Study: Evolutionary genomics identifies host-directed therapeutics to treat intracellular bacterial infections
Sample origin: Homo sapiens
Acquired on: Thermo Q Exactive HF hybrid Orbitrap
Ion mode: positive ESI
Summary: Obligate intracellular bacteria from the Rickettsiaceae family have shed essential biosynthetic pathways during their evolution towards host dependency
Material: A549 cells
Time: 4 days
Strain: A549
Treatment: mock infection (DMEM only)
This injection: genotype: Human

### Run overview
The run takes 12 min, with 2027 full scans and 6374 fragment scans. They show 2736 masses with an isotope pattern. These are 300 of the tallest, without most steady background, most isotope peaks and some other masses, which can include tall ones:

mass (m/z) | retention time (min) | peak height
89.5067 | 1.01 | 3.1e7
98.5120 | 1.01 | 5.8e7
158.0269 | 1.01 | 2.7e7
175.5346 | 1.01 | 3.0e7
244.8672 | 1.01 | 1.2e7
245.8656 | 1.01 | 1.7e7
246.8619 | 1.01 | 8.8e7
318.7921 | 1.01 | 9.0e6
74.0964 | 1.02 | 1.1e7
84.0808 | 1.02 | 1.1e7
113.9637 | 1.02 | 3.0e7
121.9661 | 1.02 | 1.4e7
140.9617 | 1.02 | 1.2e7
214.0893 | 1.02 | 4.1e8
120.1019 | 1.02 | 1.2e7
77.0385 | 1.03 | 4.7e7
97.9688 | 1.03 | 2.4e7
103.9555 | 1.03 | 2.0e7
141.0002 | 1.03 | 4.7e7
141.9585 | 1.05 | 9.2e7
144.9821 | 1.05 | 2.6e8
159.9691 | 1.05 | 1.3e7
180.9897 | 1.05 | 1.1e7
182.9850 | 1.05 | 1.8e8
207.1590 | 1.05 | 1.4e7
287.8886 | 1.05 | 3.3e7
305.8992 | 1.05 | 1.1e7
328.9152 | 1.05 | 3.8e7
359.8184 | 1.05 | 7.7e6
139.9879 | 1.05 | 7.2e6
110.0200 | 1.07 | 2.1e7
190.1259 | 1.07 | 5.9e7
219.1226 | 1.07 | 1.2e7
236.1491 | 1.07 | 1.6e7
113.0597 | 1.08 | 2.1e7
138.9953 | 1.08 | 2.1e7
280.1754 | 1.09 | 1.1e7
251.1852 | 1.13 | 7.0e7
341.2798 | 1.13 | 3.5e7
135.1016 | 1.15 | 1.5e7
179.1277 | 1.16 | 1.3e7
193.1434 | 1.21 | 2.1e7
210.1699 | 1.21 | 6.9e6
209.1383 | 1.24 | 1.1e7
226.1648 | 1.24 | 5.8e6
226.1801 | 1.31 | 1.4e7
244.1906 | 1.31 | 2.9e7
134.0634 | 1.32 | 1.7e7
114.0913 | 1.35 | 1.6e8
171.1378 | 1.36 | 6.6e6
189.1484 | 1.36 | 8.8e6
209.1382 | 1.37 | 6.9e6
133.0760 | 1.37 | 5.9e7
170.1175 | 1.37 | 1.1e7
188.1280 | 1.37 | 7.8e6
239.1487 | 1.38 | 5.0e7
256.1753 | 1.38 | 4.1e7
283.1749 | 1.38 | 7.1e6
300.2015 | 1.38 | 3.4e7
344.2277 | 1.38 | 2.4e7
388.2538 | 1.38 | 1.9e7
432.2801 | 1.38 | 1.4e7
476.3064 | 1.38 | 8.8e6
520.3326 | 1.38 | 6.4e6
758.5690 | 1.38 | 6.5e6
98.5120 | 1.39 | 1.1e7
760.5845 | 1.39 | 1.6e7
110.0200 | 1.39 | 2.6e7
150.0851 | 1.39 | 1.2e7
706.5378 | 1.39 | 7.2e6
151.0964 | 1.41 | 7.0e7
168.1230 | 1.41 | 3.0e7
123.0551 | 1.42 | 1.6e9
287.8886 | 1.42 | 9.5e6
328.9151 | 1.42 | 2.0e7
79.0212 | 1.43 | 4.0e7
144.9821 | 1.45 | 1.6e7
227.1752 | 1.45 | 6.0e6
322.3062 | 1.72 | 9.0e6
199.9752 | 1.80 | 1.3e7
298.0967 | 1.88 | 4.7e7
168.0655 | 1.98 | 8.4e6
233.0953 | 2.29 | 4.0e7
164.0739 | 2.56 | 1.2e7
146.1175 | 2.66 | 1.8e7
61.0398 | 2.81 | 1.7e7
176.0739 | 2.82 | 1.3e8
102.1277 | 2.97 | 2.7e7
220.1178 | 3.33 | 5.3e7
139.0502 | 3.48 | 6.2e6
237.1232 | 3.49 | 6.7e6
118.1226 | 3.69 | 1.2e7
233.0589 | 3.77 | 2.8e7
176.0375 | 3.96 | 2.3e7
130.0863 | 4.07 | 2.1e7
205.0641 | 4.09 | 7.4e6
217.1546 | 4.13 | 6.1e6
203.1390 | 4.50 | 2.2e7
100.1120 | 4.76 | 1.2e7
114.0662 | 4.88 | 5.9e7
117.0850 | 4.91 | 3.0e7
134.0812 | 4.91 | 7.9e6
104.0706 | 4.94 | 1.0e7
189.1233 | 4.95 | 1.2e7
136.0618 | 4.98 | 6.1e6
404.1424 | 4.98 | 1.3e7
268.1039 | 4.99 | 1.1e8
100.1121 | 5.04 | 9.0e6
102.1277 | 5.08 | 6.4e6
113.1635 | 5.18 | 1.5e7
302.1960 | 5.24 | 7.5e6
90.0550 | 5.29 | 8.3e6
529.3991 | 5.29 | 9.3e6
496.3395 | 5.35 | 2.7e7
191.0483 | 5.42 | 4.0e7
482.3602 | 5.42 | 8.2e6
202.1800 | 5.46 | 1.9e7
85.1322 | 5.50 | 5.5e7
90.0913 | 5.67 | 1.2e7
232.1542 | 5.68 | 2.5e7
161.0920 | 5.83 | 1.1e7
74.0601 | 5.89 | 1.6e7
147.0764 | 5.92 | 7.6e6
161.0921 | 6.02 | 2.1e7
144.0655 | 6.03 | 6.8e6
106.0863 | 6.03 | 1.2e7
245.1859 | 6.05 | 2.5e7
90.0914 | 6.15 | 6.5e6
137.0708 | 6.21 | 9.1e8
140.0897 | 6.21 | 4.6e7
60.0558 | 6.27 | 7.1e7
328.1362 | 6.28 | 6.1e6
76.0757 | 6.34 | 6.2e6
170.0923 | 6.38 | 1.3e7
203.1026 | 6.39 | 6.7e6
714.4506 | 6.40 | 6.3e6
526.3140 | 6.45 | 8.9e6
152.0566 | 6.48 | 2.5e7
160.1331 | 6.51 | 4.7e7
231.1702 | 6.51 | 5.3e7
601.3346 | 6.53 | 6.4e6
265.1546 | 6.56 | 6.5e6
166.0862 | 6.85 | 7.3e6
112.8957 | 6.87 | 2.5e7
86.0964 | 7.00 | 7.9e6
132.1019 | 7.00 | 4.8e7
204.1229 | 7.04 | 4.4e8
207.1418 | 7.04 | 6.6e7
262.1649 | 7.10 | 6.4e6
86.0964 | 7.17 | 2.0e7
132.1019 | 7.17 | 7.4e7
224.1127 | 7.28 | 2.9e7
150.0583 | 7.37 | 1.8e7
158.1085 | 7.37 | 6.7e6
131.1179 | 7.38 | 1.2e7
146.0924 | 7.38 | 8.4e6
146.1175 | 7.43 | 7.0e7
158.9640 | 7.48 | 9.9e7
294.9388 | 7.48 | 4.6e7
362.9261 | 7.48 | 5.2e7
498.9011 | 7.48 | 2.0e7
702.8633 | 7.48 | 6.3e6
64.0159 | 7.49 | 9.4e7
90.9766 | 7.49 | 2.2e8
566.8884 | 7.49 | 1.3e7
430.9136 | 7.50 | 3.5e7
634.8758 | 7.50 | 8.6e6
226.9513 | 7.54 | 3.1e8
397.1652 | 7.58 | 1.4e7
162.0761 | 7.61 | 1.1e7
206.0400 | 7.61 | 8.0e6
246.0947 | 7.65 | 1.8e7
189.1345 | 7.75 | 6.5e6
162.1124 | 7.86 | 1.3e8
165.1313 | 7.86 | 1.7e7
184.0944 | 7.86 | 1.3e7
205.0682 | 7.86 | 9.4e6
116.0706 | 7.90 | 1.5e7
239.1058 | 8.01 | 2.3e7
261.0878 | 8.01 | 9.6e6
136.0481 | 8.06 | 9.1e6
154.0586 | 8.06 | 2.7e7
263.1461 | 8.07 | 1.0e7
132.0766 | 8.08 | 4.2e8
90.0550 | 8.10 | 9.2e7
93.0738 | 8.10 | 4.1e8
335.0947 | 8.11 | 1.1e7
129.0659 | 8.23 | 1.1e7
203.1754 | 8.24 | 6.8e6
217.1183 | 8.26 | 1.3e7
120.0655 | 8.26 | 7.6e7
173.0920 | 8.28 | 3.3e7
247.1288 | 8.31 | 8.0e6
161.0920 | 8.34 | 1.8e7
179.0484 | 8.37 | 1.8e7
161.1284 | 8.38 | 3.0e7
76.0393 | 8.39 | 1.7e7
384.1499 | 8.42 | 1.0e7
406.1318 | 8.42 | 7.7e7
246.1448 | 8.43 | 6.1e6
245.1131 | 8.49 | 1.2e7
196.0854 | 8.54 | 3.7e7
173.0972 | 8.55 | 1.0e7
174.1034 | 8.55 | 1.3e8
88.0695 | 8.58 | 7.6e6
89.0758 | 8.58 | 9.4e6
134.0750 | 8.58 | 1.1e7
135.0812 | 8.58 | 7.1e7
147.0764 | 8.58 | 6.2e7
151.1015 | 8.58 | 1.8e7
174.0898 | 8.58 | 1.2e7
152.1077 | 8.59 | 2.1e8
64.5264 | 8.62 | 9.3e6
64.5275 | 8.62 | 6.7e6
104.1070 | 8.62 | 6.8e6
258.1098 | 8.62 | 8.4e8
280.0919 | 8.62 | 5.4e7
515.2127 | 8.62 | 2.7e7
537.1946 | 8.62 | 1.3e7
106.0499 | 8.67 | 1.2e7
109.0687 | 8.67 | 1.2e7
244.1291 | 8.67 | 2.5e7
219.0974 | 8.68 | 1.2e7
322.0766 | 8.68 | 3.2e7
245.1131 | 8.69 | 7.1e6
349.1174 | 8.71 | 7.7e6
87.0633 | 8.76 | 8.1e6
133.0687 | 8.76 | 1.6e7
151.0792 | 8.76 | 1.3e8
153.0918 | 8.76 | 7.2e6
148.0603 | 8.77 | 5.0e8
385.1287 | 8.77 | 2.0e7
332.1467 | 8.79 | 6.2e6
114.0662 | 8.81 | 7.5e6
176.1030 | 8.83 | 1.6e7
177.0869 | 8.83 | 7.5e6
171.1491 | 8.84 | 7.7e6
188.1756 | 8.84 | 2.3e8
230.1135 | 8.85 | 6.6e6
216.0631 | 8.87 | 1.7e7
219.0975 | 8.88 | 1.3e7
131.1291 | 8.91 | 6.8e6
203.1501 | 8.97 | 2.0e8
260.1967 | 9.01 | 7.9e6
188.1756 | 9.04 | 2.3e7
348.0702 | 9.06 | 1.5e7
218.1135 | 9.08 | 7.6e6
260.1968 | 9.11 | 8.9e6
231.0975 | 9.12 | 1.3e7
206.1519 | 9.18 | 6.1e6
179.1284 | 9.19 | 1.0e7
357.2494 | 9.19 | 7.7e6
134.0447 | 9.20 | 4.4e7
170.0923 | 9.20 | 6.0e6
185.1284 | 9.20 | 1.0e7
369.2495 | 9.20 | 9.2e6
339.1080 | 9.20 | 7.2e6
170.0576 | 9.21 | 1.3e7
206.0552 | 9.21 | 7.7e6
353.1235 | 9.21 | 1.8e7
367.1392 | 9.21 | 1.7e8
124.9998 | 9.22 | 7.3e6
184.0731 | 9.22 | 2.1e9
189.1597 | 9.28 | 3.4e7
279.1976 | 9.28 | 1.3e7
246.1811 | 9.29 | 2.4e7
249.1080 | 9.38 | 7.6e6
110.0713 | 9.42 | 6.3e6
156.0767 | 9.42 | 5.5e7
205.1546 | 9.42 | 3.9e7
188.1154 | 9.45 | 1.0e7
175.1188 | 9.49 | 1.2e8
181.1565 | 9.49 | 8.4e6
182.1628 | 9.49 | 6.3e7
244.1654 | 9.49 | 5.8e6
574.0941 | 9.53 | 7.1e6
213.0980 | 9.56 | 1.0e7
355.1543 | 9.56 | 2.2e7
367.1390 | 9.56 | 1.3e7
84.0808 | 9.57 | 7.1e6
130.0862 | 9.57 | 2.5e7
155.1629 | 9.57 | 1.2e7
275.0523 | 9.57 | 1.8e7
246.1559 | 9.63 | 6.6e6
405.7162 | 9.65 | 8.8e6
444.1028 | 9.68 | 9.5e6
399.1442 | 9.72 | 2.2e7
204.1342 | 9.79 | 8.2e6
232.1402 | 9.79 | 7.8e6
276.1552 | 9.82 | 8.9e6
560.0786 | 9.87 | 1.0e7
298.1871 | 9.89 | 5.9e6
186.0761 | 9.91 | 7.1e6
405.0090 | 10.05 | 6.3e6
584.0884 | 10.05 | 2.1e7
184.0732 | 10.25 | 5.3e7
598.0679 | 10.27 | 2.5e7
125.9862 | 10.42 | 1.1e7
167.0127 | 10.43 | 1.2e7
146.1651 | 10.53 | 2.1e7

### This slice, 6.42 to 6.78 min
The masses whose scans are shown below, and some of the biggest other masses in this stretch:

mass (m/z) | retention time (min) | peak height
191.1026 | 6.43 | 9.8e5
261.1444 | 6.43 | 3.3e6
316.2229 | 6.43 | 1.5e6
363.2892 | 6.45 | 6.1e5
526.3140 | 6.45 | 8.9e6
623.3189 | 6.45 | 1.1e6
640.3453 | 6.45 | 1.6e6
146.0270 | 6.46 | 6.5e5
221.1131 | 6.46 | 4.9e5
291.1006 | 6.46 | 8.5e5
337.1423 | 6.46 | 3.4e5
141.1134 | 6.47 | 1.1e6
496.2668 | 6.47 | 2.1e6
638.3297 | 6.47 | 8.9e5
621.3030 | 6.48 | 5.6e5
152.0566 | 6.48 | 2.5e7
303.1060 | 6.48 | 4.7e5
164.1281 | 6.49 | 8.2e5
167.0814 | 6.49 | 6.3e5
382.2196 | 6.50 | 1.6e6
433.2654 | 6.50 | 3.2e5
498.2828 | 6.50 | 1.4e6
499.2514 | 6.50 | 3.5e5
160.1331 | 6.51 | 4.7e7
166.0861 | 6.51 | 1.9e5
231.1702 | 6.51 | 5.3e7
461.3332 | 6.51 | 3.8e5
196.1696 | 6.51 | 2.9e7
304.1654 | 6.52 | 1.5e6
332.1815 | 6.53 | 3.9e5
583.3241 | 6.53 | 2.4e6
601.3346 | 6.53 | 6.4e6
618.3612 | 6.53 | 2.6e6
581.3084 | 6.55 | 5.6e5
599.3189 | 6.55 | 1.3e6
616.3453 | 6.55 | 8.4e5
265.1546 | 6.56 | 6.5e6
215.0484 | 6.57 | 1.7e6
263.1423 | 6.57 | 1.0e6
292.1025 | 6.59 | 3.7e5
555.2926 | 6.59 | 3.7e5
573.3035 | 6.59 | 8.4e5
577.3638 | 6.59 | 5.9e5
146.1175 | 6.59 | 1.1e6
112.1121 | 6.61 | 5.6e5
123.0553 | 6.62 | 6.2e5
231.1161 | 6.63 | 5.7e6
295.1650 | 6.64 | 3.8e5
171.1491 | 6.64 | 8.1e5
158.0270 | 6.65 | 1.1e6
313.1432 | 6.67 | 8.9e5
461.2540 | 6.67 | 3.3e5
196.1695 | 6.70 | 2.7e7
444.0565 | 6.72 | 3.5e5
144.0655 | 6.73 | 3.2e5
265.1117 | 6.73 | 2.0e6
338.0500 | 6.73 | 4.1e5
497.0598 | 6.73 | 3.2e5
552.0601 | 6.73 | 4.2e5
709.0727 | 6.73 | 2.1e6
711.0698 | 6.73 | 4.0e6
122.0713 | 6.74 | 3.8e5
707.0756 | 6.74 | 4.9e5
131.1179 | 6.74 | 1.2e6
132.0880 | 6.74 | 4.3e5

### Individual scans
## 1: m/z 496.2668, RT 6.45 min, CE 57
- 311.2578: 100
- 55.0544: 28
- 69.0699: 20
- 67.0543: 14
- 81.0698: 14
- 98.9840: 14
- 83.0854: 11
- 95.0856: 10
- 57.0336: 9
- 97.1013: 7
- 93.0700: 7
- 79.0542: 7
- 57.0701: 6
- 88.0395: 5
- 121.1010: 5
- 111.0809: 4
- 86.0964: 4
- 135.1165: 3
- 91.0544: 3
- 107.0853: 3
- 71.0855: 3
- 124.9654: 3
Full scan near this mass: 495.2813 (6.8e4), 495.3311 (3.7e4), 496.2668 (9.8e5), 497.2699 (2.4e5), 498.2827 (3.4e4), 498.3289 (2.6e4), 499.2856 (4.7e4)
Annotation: Ion formula C22H43NO9P+; adduct and structure open. Class: Glycerophospholipids.
Peak formulas, by exact mass:
55.0544 C4H7+
57.0336 C3H5O+
57.0701 C4H9+
67.0543 C5H7+
69.0699 C5H9+
79.0542 C6H7+
81.0698 C6H9+
83.0854 C6H11+
88.0395 C3H6NO2+
93.0700 C7H9+
95.0856 C7H11+
97.1013 C7H13+
98.9840 H4O4P+
121.1010 C9H13+
311.2578 C19H35O3+ (loss of C3H8NO6P)

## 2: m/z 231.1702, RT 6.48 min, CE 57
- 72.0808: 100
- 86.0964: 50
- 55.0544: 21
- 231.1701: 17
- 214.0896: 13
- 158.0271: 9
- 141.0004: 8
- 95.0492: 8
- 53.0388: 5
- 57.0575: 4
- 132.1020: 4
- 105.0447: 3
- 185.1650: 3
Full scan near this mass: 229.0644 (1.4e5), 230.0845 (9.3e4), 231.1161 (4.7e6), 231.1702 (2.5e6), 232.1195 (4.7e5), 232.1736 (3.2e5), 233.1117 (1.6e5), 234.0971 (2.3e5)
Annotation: Ion formula C11H23N2O3+; adduct and structure open. Class: Carboxylic acids and derivatives.
Peak formulas, by exact mass:
53.0388 C4H5+ (loss of C7H18N2O3)
55.0544 C4H7+ (loss of C7H16N2O3)
72.0808 C4H10N+ (loss of C7H13NO3)
86.0964 C5H12N+ (loss of C6H11NO3)
95.0492 C6H7O+
231.1701 C11H23N2O3+ (precursor)

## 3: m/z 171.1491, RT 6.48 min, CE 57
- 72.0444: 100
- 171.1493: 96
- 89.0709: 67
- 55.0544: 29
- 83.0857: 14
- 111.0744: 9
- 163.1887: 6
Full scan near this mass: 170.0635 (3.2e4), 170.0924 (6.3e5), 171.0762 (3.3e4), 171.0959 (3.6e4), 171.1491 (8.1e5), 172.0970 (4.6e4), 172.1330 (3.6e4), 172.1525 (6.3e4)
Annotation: Likely formula C9H18N2O ([M+H]+, ion C9H19N2O+).
Structure candidates for C9H18N2O [M+H]+, most likely first:
3-Cyclohexyl-1,1-dimethylurea, CN(C)C(=O)NC1CCCCC1: 0.28
none of these: 0.72
Peak formulas, by exact mass:
55.0544 C4H7+ (loss of C5H12N2O)
72.0444 C3H6NO+ (loss of C6H13N)
83.0857 C6H11+ (loss of C3H8N2O)
89.0709 C3H9N2O+ (loss of C6H10)
171.1493 C9H19N2O+ (precursor)

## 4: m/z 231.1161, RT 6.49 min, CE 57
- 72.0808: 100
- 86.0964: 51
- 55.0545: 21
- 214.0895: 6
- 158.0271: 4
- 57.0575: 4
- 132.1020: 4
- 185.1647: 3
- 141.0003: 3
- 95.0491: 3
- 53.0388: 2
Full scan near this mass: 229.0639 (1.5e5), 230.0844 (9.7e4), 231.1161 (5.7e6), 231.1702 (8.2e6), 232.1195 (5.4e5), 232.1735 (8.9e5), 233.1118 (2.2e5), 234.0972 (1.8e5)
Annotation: Ion formula C10H19N2O2S+; adduct and structure open.
Peak formulas, by exact mass:
55.0545 C4H7+ (loss of C6H12N2O2S)
72.0808 C4H10N+ (loss of C6H9NO2S)
86.0964 C5H12N+ (loss of C5H7NO2S)
158.0271 C6H8NO2S+ (loss of C4H11N)
214.0895 C10H16NO2S+ (loss of NH3)

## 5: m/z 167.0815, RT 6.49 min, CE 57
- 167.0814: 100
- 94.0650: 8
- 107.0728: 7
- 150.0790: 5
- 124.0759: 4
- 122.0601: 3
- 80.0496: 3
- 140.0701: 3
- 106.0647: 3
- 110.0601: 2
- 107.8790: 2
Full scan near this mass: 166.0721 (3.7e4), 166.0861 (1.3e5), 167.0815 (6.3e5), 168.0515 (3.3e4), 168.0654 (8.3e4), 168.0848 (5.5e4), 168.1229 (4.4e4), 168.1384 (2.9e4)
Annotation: Ion formula C8H11N2O2+; adduct and structure open. Class: Pyridines and derivatives.
Structure candidates for C8H10N2O2 [M+H]+, most likely first:
2,6-dimethyl-1-oxidopyridin-1-ium-4-carboxamide, Cc1cc(C(N)=O)cc(C)[n+]1[O-]: 0.41
none of these: 0.59
Peak formulas, by exact mass:
80.0496 C5H6N+ (loss of C3H5NO2)
94.0650 C6H8N+ (loss of C2H3NO2)
106.0647 C7H8N+ (loss of CH3NO2)
107.0728 C7H9N+•
110.0601 C6H8NO+ (loss of C2H3NO)
122.0601 C7H8NO+ (loss of CH3NO)
124.0759 C7H10NO+ (loss of HNCO)
140.0701 C7H10NO2+ (loss of HCN)
150.0790 C8H10N2O+•
167.0814 C8H11N2O2+ (precursor)

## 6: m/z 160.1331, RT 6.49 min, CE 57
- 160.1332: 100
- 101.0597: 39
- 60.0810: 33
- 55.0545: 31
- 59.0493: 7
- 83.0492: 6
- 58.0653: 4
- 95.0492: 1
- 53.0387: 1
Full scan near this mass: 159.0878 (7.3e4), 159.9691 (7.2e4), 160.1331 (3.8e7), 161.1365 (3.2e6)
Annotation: Ion formula C8H18NO2+; adduct and structure open.
Peak formulas, by exact mass:
55.0545 C4H7+ (loss of C4H11NO2)
58.0653 C3H8N+ (loss of C5H10O2)
59.0493 C3H7O+ (loss of C5H11NO)
60.0810 C3H10N+ (loss of C5H8O2)
83.0492 C5H7O+
101.0597 C5H9O2+ (loss of C3H9N)
160.1332 C8H18NO2+ (precursor)

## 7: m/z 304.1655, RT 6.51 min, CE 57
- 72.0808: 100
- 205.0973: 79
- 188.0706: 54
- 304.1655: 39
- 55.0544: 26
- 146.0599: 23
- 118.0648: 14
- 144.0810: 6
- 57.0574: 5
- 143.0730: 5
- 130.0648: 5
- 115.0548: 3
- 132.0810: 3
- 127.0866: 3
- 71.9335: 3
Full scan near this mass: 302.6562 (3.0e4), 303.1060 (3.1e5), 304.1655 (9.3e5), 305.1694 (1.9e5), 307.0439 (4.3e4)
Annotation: Tentative: Val-trp (C16H21N3O3, [M+H]+), CC(C)C(N)C(=O)NC(Cc1c[nH]c2ccccc12)C(=O)O, or a close isomer. Belongs to Organic acids and derivatives > Carboxylic acids and derivatives.
Peak formulas, by exact mass:
55.0544 C4H7+
72.0808 C4H10N+
127.0866 C6H11N2O+ (loss of C10H11NO2)
130.0648 C9H8N+ (loss of C7H14N2O3)
132.0810 C9H10N+ (loss of C7H12N2O3)
144.0810 C10H10N+ (loss of C6H12N2O3)
146.0599 C9H8NO+ (loss of C7H14N2O2)
188.0706 C11H10NO2+ (loss of C5H12N2O)
205.0973 C11H13N2O2+ (loss of C5H9NO)
304.1655 C16H22N3O3+ (precursor)

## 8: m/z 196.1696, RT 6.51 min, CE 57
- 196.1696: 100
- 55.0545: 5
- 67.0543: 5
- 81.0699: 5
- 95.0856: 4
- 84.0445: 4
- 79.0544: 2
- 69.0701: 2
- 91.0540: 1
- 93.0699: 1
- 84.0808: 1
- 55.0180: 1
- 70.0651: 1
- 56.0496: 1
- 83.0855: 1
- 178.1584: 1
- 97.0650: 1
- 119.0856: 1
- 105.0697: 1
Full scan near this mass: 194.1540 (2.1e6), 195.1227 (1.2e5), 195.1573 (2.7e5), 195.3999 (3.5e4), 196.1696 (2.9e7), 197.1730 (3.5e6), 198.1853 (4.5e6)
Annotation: Likely formula C12H21NO ([M+H]+, ion C12H22NO+).
Structure candidates for C12H21NO [M+H]+, most likely first:
5-[(E)-oct-1-enyl]pyrrolidin-2-one, CCCCCCC=CC1CCC(=O)N1: 0.17
none of these: 0.83
Peak formulas, by exact mass:
55.0180 C3H3O+ (loss of C9H19N)
55.0545 C4H7+ (loss of C8H15NO)
56.0496 C3H6N+ (loss of C9H16O)
67.0543 C5H7+ (loss of C7H15NO)
69.0701 C5H9+ (loss of C7H13NO)
70.0651 C4H8N+ (loss of C8H14O)
79.0544 C6H7+ (loss of C6H15NO)
81.0699 C6H9+ (loss of C6H13NO)
83.0855 C6H11+ (loss of C6H11NO)
84.0445 C4H6NO+ (loss of C8H16)
84.0808 C5H10N+ (loss of C7H12O)
91.0540 C7H7+
93.0699 C7H9+ (loss of C5H13NO)
95.0856 C7H11+ (loss of C5H11NO)
97.0650 C6H9O+ (loss of C6H13N)
105.0697 C8H9+
119.0856 C9H11+
178.1584 C12H20N+ (loss of H2O)
196.1696 C12H22NO+ (precursor)

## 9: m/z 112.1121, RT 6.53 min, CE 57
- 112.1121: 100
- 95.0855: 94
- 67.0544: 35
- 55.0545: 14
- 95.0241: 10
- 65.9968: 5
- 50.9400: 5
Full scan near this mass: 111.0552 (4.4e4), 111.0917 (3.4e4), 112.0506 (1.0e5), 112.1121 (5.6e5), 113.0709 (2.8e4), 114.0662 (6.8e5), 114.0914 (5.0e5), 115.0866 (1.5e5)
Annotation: Ion formula C7H14N+; adduct and structure open.
Peak formulas, by exact mass:
55.0545 C4H7+ (loss of C3H7N)
67.0544 C5H7+ (loss of C2H7N)
95.0855 C7H11+ (loss of NH3)
112.1121 C7H14N+ (precursor)

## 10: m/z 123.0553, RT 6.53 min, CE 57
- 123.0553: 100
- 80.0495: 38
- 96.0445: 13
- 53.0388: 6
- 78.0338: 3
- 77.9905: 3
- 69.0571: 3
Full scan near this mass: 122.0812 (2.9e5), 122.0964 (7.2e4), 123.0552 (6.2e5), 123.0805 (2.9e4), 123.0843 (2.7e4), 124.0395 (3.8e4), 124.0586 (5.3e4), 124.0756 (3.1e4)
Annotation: [M+H]+ of C6H6N2O, probably Nicotinamide, NC(=O)c1cccnc1.
Structure candidates for C6H6N2O [M+H]+, most likely first:
Nicotinamide, NC(=O)c1cccnc1: 0.87
none of these: 0.13
Peak formulas, by exact mass:
53.0388 C4H5+ (loss of C2H2N2O)
78.0338 C5H4N+ (loss of CH3NO)
80.0495 C5H6N+ (loss of HNCO)
96.0445 C5H6NO+ (loss of HCN)
123.0553 C6H7N2O+ (precursor)

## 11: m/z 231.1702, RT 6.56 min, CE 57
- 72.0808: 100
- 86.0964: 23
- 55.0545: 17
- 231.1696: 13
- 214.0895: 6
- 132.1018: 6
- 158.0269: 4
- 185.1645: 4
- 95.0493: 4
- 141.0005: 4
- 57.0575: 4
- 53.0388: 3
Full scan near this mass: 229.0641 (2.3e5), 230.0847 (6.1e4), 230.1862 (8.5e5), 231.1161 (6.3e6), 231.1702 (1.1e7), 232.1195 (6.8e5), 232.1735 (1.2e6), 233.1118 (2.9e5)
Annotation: Ion formula C11H23N2O3+; adduct and structure open. Class: Carboxylic acids and derivatives.
Peak formulas, by exact mass:
55.0545 C4H7+ (loss of C7H16N2O3)
72.0808 C4H10N+ (loss of C7H13NO3)
86.0964 C5H12N+ (loss of C6H11NO3)
132.1018 C6H14NO2+ (loss of C5H9NO)
185.1645 C10H21N2O+ (loss of CH2O2)
231.1696 C11H23N2O3+ (precursor)

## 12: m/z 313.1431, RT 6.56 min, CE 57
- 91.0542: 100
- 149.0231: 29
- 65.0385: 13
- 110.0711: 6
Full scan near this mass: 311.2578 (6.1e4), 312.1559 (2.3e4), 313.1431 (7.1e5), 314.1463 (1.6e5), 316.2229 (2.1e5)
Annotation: Ion formula C19H21O4+; adduct and structure open. Class: Benzene and substituted derivatives.
Peak formulas, by exact mass:
65.0385 C5H5+
91.0542 C7H7+
149.0231 C8H5O3+ (loss of C11H16O)

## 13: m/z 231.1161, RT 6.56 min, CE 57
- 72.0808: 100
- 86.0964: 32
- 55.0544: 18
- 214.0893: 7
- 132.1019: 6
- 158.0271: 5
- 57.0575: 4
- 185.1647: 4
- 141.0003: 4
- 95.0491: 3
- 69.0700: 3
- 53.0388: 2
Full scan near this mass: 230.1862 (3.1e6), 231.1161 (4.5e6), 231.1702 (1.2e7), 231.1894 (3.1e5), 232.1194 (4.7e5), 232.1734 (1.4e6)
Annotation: Ion formula C10H19N2O2S+; adduct and structure open.
Peak formulas, by exact mass:
55.0544 C4H7+ (loss of C6H12N2O2S)
72.0808 C4H10N+ (loss of C6H9NO2S)
86.0964 C5H12N+ (loss of C5H7NO2S)
132.1019 C6H14NO2+ (loss of C4H5NS)
158.0271 C6H8NO2S+ (loss of C4H11N)
214.0893 C10H16NO2S+ (loss of NH3)

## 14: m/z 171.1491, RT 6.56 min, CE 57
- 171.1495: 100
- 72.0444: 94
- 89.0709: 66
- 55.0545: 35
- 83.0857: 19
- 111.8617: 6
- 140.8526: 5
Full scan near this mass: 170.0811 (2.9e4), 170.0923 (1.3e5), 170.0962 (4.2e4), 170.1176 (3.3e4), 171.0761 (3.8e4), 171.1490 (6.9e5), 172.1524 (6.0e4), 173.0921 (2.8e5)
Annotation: Likely formula C9H18N2O ([M+H]+, ion C9H19N2O+).
Structure candidates for C9H18N2O [M+H]+, most likely first:
3-Cyclohexyl-1,1-dimethylurea, CN(C)C(=O)NC1CCCCC1: 0.28
none of these: 0.72
Peak formulas, by exact mass:
55.0545 C4H7+ (loss of C5H12N2O)
72.0444 C3H6NO+ (loss of C6H13N)
83.0857 C6H11+ (loss of C3H8N2O)
89.0709 C3H9N2O+ (loss of C6H10)
171.1495 C9H19N2O+ (precursor)

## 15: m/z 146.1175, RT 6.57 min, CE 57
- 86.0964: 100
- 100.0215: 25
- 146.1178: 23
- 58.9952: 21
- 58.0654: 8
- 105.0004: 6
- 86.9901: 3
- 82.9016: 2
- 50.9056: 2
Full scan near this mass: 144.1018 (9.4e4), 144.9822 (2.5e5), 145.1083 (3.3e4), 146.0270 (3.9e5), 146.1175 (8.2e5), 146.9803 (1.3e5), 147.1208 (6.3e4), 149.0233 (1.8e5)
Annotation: Ion formula C7H16NO2+; adduct and structure open.
Peak formulas, by exact mass:
58.0654 C3H8N+ (loss of C4H8O2)
86.0964 C5H12N+ (loss of C2H4O2)
146.1178 C7H16NO2+ (precursor)

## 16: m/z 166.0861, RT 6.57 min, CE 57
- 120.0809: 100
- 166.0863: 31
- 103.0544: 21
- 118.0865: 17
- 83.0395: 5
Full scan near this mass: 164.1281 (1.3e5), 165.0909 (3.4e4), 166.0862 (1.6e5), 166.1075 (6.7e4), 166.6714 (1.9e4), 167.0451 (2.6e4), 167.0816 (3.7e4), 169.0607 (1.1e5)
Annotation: Ion formula C9H12NO2+; adduct and structure open. Class: Carboxylic acids and derivatives. May be an in-source fragment.
Peak formulas, by exact mass:
103.0544 C8H7+ (loss of CH5NO2)
120.0809 C8H10N+ (loss of CH2O2)
166.0863 C9H12NO2+ (precursor)

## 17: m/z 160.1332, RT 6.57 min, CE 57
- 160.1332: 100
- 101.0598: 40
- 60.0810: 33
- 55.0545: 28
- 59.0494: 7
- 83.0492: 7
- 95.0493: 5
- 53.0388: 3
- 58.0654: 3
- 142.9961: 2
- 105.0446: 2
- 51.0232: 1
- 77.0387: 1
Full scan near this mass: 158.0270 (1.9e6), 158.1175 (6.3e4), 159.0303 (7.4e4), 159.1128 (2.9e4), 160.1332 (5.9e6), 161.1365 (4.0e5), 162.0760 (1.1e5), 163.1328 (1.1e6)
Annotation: Ion formula C8H18NO2+; adduct and structure open.
Peak formulas, by exact mass:
53.0388 C4H5+
55.0545 C4H7+ (loss of C4H11NO2)
58.0654 C3H8N+ (loss of C5H10O2)
59.0494 C3H7O+ (loss of C5H11NO)
60.0810 C3H10N+ (loss of C5H8O2)
83.0492 C5H7O+
101.0598 C5H9O2+ (loss of C3H9N)
160.1332 C8H18NO2+ (precursor)

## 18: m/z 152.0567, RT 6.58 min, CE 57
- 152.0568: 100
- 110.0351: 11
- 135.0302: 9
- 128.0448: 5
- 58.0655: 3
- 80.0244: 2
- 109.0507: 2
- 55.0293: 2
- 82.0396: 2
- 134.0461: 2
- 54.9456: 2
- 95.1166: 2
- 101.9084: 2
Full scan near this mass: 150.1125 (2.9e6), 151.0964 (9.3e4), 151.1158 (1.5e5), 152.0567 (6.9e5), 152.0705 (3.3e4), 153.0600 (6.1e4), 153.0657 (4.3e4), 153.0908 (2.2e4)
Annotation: Ion formula C5H6N5O+; adduct and structure open. Class: Imidazopyrimidines.
Peak formulas, by exact mass:
55.0293 C2H3N2+ (loss of C3H3N3O)
80.0244 C3H2N3+ (loss of C2H4N2O)
82.0396 C3H4N3+ (loss of C2H2N2O)
109.0507 C4H5N4+ (loss of HNCO)
110.0351 C4H4N3O+ (loss of CH2N2)
134.0461 C5H4N5+ (loss of H2O)
135.0302 C5H3N4O+ (loss of NH3)
152.0568 C5H6N5O+ (precursor)

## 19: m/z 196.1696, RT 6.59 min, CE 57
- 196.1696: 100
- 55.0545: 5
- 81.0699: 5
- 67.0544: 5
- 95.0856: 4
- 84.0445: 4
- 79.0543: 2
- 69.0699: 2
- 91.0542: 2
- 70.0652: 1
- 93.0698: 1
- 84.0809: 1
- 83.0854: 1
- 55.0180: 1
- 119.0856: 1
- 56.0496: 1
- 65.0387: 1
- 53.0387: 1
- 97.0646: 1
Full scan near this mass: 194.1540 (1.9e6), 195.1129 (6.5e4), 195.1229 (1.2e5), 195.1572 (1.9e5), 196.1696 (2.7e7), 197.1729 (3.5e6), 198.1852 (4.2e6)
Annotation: Likely formula C12H21NO ([M+H]+, ion C12H22NO+).
Structure candidates for C12H21NO [M+H]+, most likely first:
5-[(E)-oct-1-enyl]pyrrolidin-2-one, CCCCCCC=CC1CCC(=O)N1: 0.17
none of these: 0.83
Peak formulas, by exact mass:
53.0387 C4H5+ (loss of C8H17NO)
55.0180 C3H3O+ (loss of C9H19N)
55.0545 C4H7+ (loss of C8H15NO)
56.0496 C3H6N+ (loss of C9H16O)
65.0387 C5H5+ (loss of C7H17NO)
67.0544 C5H7+ (loss of C7H15NO)
69.0699 C5H9+ (loss of C7H13NO)
70.0652 C4H8N+ (loss of C8H14O)
79.0543 C6H7+ (loss of C6H15NO)
81.0699 C6H9+ (loss of C6H13NO)
83.0854 C6H11+ (loss of C6H11NO)
84.0445 C4H6NO+ (loss of C8H16)
84.0809 C5H10N+ (loss of C7H12O)
91.0542 C7H7+
93.0698 C7H9+ (loss of C5H13NO)
95.0856 C7H11+ (loss of C5H11NO)
97.0646 C6H9O+ (loss of C6H13N)
119.0856 C9H11+
196.1696 C12H22NO+ (precursor)

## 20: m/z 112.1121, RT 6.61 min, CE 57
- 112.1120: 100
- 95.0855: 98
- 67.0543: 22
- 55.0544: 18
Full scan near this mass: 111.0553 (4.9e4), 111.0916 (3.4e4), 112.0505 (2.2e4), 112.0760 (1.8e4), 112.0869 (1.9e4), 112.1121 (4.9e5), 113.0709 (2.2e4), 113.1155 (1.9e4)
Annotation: Ion formula C7H14N+; adduct and structure open.
Peak formulas, by exact mass:
55.0544 C4H7+ (loss of C3H7N)
67.0543 C5H7+ (loss of C2H7N)
95.0855 C7H11+ (loss of NH3)
112.1120 C7H14N+ (precursor)

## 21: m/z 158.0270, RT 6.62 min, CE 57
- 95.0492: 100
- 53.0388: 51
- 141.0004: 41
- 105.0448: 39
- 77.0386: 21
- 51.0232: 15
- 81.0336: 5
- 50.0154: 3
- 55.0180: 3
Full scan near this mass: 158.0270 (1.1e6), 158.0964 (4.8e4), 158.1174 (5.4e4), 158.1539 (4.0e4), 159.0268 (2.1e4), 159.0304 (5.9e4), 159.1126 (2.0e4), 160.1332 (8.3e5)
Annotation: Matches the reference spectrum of Benzenesulfonamide. Formula C6H7NO2S, ion [M+H]+, structure N=S(=O)(O)c1ccccc1.
Peak formulas, by exact mass:
51.0232 C4H3+ (loss of C2H5NO2S)
53.0388 C4H5+ (loss of C2H3NO2S)
55.0180 C3H3O+ (loss of C3H5NOS)
77.0386 C6H5+ phenyl
81.0336 C5H5O+ (loss of CH3NOS)
95.0492 C6H7O+ (loss of HNOS)
141.0004 C6H5O2S+ (loss of NH3)

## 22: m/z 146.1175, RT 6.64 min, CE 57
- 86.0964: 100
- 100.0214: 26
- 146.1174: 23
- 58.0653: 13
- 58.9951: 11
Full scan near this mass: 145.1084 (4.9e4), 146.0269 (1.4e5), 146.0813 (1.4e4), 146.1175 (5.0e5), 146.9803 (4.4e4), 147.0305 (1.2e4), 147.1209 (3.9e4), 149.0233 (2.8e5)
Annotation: Ion formula C7H16NO2+; adduct and structure open.
Peak formulas, by exact mass:
58.0653 C3H8N+ (loss of C4H8O2)
86.0964 C5H12N+ (loss of C2H4O2)
146.1174 C7H16NO2+ (precursor)

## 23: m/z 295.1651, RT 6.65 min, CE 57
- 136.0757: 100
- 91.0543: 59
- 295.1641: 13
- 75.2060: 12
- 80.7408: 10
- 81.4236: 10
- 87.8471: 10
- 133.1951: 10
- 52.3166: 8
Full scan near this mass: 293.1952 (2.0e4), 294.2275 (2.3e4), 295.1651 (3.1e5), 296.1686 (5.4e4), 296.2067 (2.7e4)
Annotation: [M+H]+ of C15H22N2O4; probably H-Tyr-Leu-OH, CC(C)CC(NC(=O)C(N)Cc1ccc(O)cc1)C(=O)O or a near isomer. This scan alone may not settle the call.
Structure candidates for C15H22N2O4 [M+H]+, most likely first:
H-Tyr-Leu-OH, CC(C)CC(NC(=O)C(N)Cc1ccc(O)cc1)C(=O)O: 0.36
H-Tyr-Ile-OH, CCC(C)C(NC(=O)C(N)Cc1ccc(O)cc1)C(=O)O: 0.08
none of these: 0.56
Peak formulas, by exact mass:
91.0543 C7H7+
136.0757 C8H10NO+ (loss of C7H13NO3)
295.1641 C15H23N2O4+ (precursor)

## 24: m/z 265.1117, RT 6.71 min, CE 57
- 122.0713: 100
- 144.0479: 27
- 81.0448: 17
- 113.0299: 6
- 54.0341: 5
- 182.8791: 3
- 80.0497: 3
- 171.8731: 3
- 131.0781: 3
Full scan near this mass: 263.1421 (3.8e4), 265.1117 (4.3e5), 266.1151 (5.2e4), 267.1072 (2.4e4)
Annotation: Thiamine, C12H17N4OS, [M]+, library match (level 2). SMILES C(c1cnc(C)[nH]c1=N)[n+]1csc(CCO)c1C.
Peak formulas, by exact mass:
54.0341 C3H4N+
80.0497 C5H6N+ (loss of C7H11N3OS)
81.0448 C4H5N2+ (loss of C8H12N2OS)
122.0713 C6H8N3+ from *Cc1cnc(C)[nH]c1=N
144.0479 C6H10NOS+ (loss of C6H7N3)

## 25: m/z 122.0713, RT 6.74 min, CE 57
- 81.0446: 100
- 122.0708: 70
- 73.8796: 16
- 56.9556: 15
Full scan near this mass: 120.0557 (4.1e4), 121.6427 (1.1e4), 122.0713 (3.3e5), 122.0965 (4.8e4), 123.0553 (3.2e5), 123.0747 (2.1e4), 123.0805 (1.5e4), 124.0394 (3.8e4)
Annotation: Comes out with scan 24, whose fragments include this mass, so it may be a piece formed before the scan. From this scan alone: Ion formula C6H8N3+; adduct and structure open.
Peak formulas, by exact mass:
81.0446 C4H5N2+ (loss of C2H3N)
122.0708 C6H8N3+ (precursor)

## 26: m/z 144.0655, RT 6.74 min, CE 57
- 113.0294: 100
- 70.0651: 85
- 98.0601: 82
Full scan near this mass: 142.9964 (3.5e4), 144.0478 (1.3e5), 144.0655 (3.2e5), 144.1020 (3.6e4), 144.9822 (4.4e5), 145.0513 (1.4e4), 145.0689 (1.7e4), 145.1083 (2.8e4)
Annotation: Ion formula C6H10NO3+; adduct and structure open.
Structure candidates for C6H9NO3 [M+H]+, most likely first:
O=C1CCCC(C(=O)O)N1: 0.11
none of these: 0.89
Peak formulas, by exact mass:
70.0651 C4H8N+ (loss of C2H2O3)
98.0601 C5H8NO+ (loss of CH2O2)

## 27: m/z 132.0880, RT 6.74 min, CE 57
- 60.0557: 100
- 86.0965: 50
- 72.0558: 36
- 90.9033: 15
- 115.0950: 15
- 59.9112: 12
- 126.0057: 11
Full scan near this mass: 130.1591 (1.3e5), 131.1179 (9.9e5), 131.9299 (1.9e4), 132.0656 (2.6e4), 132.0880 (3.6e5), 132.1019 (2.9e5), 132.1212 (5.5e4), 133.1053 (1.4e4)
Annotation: Likely formula C3H9N5O ([M+H]+, ion C3H10N5O+).
Structure candidates for C3H9N5O [M+H]+, most likely first:
(diaminomethylideneamino)methylurea, NC(=O)NCN=C(N)N: 0.44
N=C(N)N(CO)C(=N)N (in silico): 0.03
none of these: 0.53

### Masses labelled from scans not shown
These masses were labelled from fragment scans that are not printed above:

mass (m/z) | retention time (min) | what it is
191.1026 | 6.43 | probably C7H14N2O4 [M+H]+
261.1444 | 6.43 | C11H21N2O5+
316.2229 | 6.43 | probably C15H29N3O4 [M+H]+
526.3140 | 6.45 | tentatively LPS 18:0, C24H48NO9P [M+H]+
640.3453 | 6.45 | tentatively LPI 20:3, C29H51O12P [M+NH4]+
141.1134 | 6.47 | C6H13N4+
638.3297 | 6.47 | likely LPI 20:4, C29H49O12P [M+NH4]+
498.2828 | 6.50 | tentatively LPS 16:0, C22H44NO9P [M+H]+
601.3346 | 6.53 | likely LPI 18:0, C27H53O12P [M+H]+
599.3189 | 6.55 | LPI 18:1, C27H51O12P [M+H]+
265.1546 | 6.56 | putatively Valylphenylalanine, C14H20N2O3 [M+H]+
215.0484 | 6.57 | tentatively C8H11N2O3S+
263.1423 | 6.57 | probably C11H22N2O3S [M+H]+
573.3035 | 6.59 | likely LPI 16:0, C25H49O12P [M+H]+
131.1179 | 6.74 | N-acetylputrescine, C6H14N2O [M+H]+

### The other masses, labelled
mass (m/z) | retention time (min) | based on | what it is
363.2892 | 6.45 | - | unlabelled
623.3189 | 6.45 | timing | probably [M+H]+ of the molecule that gives 640.3453 (tentatively LPI 20:3)
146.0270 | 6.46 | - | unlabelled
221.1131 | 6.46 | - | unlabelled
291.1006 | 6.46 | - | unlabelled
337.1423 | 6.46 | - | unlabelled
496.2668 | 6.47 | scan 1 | C22H43NO9P+
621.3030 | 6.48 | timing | probably [M+H]+ of the molecule that gives 638.3297 (likely LPI 20:4)
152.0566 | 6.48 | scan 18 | C5H6N5O+
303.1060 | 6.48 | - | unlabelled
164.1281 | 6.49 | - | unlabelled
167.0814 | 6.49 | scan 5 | C8H11N2O2+
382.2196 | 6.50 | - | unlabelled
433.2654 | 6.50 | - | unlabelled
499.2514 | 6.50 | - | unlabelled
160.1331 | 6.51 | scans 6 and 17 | C8H18NO2+
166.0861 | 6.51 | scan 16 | C9H12NO2+
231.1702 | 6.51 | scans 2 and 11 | C11H23N2O3+
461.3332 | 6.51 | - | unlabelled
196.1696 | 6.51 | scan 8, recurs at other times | probably C12H21NO [M+H]+ (perhaps background, or a peak's tail)
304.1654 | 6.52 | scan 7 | tentatively Val-trp or an isomer, C16H21N3O3 [M+H]+
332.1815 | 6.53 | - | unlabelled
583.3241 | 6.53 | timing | probably [M+H-H2O]+ of the molecule that gives 601.3346 (likely LPI 18:0)
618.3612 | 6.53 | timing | probably [M+NH4]+ of the molecule that gives 601.3346 (likely LPI 18:0)
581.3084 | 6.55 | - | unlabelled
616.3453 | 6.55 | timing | probably [M+NH4]+ of the molecule that gives 599.3189 (LPI 18:1)
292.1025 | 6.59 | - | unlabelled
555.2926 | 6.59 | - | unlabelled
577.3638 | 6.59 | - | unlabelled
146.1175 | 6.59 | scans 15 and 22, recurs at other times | C7H16NO2+ (perhaps background, or a peak's tail)
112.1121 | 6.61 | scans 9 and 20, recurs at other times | C7H14N+ (perhaps background, or a peak's tail)
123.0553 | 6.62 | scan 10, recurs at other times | likely Nicotinamide, C6H6N2O [M+H]+ (perhaps background, or a peak's tail)
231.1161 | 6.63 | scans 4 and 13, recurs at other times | C10H19N2O2S+ (perhaps background, or a peak's tail)
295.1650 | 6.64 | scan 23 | likely H-Tyr-Leu-OH or an isomer, C15H22N2O4 [M+H]+
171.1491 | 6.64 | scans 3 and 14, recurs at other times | probably C9H18N2O [M+H]+ (perhaps background, or a peak's tail)
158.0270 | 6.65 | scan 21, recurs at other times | putatively Benzenesulfonamide, C6H7NO2S [M+H]+ (perhaps background, or a peak's tail)
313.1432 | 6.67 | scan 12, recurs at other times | C19H21O4+ (perhaps background, or a peak's tail)
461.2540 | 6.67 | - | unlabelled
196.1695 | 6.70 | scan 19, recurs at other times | probably C12H21NO [M+H]+ (perhaps background, or a peak's tail)
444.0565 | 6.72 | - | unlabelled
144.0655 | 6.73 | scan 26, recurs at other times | C6H10NO3+ (perhaps background, or a peak's tail)
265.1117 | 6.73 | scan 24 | putatively Thiamine, C12H17N4OS [M]+
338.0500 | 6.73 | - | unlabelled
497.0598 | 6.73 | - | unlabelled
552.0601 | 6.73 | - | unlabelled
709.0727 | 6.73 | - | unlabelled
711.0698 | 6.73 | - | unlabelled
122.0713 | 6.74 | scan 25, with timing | C6H8N3+, probably an in-source fragment of the molecule that gives 265.1117 (putatively Thiamine)
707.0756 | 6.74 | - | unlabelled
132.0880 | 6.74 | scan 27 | probably C3H9N5O [M+H]+

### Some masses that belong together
- At 6.45 min, 2 masses probably come from one molecule, tentatively LPI 20:3 (C29H51O12P): 640.3453 [M+NH4]+ and 623.3189 [M+H]+.
- At 6.47 min, 2 masses probably come from one molecule, likely LPI 20:4 (C29H49O12P): 638.3297 [M+NH4]+ and 621.3030 [M+H]+.
- At 6.53 min, 3 masses probably come from one molecule, likely LPI 18:0 (C27H53O12P): 601.3346 [M+H]+, 618.3612 [M+NH4]+ and 583.3241 [M+H-H2O]+.
- At 6.55 min, 2 masses probably come from one molecule, LPI 18:1 (C27H51O12P): 599.3189 [M+H]+ and 616.3453 [M+NH4]+.
- At 6.73 min, 2 masses probably come from one molecule, putatively Thiamine (C12H17N4OS): 265.1117 [M]+ and 122.0713 fragment.